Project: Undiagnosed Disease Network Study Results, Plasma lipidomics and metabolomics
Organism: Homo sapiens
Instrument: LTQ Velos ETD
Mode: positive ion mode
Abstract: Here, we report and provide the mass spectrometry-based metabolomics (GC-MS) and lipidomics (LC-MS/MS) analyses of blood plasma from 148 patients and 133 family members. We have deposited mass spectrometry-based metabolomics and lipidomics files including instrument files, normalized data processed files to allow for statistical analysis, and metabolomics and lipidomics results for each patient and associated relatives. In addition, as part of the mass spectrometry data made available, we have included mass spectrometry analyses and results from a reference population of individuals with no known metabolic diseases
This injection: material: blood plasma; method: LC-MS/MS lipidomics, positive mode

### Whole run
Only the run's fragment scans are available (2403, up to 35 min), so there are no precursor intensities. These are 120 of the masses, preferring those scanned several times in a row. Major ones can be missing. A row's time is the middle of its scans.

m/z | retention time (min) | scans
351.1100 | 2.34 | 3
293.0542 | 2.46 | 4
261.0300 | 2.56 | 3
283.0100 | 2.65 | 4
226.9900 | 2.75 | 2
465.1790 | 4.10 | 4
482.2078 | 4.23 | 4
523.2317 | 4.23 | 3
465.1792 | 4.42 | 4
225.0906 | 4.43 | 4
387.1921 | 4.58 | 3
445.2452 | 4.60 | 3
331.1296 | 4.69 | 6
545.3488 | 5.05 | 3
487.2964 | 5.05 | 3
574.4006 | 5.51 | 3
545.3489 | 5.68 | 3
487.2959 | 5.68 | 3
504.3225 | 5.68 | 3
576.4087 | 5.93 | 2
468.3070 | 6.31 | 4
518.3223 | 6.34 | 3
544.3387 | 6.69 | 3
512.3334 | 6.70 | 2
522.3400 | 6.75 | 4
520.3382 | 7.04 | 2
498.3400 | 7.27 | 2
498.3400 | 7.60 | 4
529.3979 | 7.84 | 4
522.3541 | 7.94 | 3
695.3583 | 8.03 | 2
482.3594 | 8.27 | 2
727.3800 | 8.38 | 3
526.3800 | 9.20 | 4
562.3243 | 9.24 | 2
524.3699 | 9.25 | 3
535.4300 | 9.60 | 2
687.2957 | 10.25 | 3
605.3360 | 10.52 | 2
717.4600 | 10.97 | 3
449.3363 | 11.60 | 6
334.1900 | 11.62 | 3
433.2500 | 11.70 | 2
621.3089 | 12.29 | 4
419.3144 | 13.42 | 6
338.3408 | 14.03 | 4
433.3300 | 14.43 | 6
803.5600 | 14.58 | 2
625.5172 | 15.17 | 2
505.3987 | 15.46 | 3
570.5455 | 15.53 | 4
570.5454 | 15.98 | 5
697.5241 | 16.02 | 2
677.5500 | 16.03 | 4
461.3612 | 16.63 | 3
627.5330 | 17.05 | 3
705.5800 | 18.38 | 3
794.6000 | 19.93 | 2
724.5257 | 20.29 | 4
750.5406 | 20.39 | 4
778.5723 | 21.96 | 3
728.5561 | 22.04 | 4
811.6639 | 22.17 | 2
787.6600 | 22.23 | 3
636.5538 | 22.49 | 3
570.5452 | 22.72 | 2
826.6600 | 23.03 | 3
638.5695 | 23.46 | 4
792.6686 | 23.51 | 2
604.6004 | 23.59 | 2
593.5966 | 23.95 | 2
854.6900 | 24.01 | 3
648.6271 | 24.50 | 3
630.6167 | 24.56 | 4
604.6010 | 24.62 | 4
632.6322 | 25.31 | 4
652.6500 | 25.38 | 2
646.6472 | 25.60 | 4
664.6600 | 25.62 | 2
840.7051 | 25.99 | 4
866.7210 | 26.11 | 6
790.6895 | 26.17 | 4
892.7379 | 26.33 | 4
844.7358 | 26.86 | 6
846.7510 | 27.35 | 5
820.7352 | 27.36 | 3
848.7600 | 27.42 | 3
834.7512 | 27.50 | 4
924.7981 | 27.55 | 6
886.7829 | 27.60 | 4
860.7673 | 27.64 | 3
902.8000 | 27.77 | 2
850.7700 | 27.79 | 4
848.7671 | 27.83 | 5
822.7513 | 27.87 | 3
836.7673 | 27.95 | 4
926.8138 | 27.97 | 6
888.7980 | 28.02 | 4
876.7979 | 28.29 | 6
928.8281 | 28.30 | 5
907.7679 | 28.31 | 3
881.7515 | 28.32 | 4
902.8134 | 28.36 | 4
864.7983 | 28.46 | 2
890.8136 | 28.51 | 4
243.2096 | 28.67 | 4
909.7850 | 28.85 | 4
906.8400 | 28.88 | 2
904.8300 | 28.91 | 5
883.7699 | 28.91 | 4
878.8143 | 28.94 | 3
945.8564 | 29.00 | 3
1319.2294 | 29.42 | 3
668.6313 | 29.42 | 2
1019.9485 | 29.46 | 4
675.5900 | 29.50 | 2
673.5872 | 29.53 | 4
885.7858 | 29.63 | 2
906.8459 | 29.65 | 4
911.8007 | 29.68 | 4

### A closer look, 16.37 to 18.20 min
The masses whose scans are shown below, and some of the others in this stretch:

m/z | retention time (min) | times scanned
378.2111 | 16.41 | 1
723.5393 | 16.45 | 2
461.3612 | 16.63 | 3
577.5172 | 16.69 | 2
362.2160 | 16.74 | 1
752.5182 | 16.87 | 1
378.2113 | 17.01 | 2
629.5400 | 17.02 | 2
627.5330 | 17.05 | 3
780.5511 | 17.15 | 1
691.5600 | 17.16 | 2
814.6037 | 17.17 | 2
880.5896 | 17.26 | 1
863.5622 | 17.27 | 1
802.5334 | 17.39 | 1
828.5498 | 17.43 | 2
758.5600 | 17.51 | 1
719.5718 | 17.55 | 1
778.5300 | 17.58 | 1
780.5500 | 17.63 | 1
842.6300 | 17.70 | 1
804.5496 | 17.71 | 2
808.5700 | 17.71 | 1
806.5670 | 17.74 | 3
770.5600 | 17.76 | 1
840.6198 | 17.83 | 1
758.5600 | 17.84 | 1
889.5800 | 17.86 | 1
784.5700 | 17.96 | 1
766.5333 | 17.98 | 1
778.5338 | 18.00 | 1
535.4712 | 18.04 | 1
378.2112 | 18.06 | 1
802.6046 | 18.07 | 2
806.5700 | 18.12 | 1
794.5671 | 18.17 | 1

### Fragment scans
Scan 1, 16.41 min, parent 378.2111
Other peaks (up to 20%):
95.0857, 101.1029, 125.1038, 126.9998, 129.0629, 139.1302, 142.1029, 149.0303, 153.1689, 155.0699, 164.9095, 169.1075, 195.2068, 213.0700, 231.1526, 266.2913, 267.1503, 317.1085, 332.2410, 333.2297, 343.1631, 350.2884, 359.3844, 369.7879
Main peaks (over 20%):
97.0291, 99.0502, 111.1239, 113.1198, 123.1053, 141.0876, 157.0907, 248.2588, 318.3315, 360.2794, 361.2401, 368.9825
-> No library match. No confident formula. Fragments with one fitting formula: 169.1075 C7H13N4O+, 155.0699 C8H11O3+, 95.0857 C7H11+.

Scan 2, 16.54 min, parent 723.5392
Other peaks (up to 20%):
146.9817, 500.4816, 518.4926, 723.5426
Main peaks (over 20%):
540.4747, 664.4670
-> Tentatively the lipid SM 34:2;O2 (C39H77N2O6P, [M+Na]+).
Fragment ions: 146.9817: C2H5NaO4P+ | 664.4670: C36H68NNaO6P+ loss of C3H9N | 723.5426: C39H77N2NaO6P+ (precursor)

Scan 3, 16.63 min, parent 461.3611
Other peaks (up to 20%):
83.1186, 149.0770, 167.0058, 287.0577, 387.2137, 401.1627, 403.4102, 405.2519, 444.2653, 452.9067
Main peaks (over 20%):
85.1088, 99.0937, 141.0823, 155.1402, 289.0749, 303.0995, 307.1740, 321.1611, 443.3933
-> Composition C29H49O4+; not identified further. A better scan would help confirm this. Some main peaks are unassigned, so the spectrum may be mixed.

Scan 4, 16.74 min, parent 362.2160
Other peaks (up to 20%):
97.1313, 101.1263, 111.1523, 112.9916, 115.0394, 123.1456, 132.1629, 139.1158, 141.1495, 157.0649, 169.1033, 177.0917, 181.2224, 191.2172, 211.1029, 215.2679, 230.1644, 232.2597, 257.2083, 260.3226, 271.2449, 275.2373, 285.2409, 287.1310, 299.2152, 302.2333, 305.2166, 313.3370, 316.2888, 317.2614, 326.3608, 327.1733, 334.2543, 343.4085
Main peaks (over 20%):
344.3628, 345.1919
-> Composition C17H32NO7+; not identified further. A better scan would help confirm this.

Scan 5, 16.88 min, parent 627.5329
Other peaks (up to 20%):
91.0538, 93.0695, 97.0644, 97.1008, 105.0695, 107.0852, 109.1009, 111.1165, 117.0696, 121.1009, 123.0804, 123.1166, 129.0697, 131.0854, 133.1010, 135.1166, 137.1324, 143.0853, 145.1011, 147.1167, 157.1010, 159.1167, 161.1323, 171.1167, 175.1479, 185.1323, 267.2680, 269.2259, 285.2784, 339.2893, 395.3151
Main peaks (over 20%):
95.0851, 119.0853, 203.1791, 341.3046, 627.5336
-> Best ion formula, uncertain: C41H71O4+.
Fragment ions: 91.0538: C7H7+ | 93.0695: C7H9+ | 95.0851: C7H11+ | 97.1008: C7H13+ | 105.0695: C8H9+ | 107.0852: C8H11+ | 109.1009: C8H13+ | 111.1165: C8H15+ | 117.0696: C9H9+ | 119.0853: C9H11+ | 121.1009: C9H13+ | 123.1166: C9H15+ | 131.0854: C10H11+ | 133.1010: C10H13+ | 135.1166: C10H15+ | 137.1324: C10H17+ | 145.1011: C11H13+ | 147.1167: C11H15+ | 157.1010: C12H13+ | 161.1323: C12H17+ | 171.1167: C13H15+ | 175.1479: C13H19+ | 203.1791: C15H23+ | 267.2680: C18H35O+ | 269.2259: C20H29+ | 341.3046: C21H41O3+ | 395.3151: C24H43O4+ | 627.5336: C41H71O4+ (precursor)

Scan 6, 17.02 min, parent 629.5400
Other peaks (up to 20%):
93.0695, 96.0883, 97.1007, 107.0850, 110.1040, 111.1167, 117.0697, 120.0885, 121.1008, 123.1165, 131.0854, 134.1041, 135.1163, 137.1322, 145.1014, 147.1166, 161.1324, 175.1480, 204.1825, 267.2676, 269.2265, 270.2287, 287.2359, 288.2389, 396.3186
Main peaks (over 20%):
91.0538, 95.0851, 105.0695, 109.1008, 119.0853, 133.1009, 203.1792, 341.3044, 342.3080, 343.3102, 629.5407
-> Best ion formula, uncertain: C41H71O4+. Likely class: Glycerolipids. The selected precursor is its M+2 isotope peak.

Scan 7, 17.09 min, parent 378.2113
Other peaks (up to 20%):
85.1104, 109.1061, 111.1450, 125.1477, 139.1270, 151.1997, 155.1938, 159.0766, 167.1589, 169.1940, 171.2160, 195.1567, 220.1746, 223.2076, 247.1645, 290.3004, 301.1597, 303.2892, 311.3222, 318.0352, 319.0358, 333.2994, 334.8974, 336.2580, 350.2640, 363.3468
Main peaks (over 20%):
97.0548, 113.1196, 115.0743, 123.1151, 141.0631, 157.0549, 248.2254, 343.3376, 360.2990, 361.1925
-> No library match. No confident formula. Fragments with one fitting formula: 169.1940 C12H25+, 159.0766 C6H11N2O3+.

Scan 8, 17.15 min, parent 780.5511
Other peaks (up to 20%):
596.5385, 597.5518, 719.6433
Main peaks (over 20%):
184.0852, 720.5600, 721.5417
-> Likely formula C44H78NO8P ([M+H]+, ion C44H79NO8P+). Likely class: Glycerophospholipids.
Fragment ions: 596.5385: C40H70NO2+ loss of C4H9O6P | 721.5417: C42H76NO6P+•

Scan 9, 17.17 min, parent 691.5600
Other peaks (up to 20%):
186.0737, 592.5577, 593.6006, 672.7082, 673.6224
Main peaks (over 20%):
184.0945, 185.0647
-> Likely inorganic or metal-containing ion. A better scan would help confirm this.

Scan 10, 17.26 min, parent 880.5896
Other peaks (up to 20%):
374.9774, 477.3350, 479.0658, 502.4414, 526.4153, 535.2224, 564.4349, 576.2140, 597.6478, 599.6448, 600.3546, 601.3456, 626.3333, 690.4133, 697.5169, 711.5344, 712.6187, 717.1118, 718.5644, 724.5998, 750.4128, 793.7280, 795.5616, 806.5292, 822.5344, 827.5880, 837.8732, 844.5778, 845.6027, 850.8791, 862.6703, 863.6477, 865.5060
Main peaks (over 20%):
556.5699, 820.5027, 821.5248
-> Best ion formula, uncertain: C45H87NO13P+. A better scan would help confirm this.

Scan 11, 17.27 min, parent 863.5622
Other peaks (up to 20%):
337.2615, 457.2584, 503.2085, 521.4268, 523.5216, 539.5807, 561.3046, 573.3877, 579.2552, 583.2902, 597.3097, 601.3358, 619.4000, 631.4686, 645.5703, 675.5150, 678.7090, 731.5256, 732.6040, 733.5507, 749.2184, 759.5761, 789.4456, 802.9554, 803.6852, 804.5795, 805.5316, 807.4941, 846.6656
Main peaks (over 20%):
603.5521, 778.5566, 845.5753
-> Likely formula C45H83O13P ([M+H]+, ion C45H84O13P+). A better scan would help confirm this.
Fragment ions: 523.5216: C38H67+ | 579.2552: C26H44O12P+ | 603.5521: C36H75O6+ | 733.5507: C44H78O6P+ | 778.5566: C45H78O10+•

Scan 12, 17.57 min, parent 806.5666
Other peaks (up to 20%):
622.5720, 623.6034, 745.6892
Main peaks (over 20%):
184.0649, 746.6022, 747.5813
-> Best ion formula, uncertain: C46H81NO8P+.

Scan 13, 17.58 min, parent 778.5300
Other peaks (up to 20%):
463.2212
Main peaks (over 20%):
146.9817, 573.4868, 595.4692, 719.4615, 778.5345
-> Best ion formula, uncertain: C42H78NNaO8P+. Likely class: Glycerophospholipids.
Fragment ions: 146.9817: C2H5NaO4P+ | 573.4868: C37H65O4+ | 719.4615: C39H69NaO8P+ loss of C3H9N | 778.5345: C42H78NNaO8P+ (precursor)

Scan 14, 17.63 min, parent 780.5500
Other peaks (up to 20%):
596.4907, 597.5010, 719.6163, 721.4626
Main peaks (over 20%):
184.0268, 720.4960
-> Best ion formula, uncertain: C44H79NO8P+. A better scan would help confirm this.

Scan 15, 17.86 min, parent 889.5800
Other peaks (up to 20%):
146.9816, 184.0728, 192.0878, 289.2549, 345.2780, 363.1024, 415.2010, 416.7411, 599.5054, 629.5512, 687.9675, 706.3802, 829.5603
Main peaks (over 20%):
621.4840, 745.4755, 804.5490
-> Tentatively the lipid PI 38:3 (C47H85O13P, [M+H]+). A better scan would help confirm this.
Fragment ions: 345.2780: C23H37O2+ | 621.4840: C34H70O7P+ | 629.5512: C41H73O4+ | 804.5490: C43H81O11P+•

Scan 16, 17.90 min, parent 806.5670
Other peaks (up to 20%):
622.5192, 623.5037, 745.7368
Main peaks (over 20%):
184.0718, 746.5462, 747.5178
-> [M+H]+ of PC 38:6, C46H80NO8P (rule-based lipid annotation).
Fragment ions: 622.5192: C41H68NO3+ loss of C5H13O5P | 746.5462: C44H77NO6P+ loss of C2H4O2 | 747.5178: C43H74NO7P+•

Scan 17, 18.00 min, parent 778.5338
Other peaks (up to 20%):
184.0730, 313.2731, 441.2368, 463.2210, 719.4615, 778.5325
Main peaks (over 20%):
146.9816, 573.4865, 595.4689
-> Best ion formula, uncertain: C42H78NNaO8P+. Likely class: Glycerophospholipids.
Fragment ions: 146.9816: C2H5NaO4P+ | 313.2731: C19H37O3+ | 463.2210: C23H37NaO6P+ | 719.4615: C39H69NaO8P+ loss of C3H9N | 778.5325: C42H78NNaO8P+ (precursor)

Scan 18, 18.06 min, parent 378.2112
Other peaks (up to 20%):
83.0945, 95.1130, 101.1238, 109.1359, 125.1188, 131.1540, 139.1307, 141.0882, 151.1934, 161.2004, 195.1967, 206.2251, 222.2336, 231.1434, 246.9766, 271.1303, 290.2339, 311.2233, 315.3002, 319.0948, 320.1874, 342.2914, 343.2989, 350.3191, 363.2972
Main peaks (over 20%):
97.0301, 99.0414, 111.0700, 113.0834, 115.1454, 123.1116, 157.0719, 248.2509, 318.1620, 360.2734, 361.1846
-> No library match. No confident formula. Mass differences fit NH3 to 361.1846. Fragments with one fitting formula: 131.1540 C7H19N2+.

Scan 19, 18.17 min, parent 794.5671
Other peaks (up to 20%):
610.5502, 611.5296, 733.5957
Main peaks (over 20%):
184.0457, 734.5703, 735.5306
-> Best ion formula, uncertain: C45H81NO8P+. A better scan would help confirm this.

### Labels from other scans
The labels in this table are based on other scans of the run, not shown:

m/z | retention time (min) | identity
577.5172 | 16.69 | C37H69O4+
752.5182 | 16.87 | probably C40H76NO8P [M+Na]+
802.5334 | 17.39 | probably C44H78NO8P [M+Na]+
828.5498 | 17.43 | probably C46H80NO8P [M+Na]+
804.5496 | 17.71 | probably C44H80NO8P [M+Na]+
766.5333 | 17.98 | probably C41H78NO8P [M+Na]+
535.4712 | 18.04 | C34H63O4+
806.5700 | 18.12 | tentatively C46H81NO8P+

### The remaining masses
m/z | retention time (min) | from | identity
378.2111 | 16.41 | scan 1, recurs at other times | unknown (perhaps background, or a peak's tail)
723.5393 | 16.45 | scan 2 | tentatively SM 34:2;O2, C39H77N2O6P [M+Na]+
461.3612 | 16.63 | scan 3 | probably C29H49O4+ (the spectrum may be mixed)
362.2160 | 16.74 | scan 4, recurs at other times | probably C17H32NO7+ (perhaps background, or a peak's tail)
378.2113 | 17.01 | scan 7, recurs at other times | unknown (perhaps background, or a peak's tail)
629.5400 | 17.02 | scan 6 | perhaps an isotope peak of C41H71O4+
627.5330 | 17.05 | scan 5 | tentatively C41H71O4+
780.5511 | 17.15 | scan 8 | probably C44H78NO8P [M+H]+
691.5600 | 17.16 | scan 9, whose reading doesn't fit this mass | unknown
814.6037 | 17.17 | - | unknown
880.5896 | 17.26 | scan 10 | tentatively C45H87NO13P+
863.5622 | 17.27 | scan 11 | probably C45H83O13P [M+H]+
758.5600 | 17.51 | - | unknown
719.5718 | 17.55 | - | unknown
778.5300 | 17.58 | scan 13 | tentatively C42H78NNaO8P+
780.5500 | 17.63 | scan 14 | tentatively C44H79NO8P+
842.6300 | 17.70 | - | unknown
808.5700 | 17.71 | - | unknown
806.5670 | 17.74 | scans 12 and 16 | PC 38:6, C46H80NO8P [M+H]+
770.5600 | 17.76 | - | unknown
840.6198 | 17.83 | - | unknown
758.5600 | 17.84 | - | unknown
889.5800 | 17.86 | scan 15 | tentatively PI 38:3, C47H85O13P [M+H]+
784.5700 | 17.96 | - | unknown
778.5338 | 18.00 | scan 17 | tentatively C42H78NNaO8P+
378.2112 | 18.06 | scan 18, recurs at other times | unknown (perhaps background, or a peak's tail)
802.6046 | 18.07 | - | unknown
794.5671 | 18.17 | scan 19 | tentatively C45H81NO8P+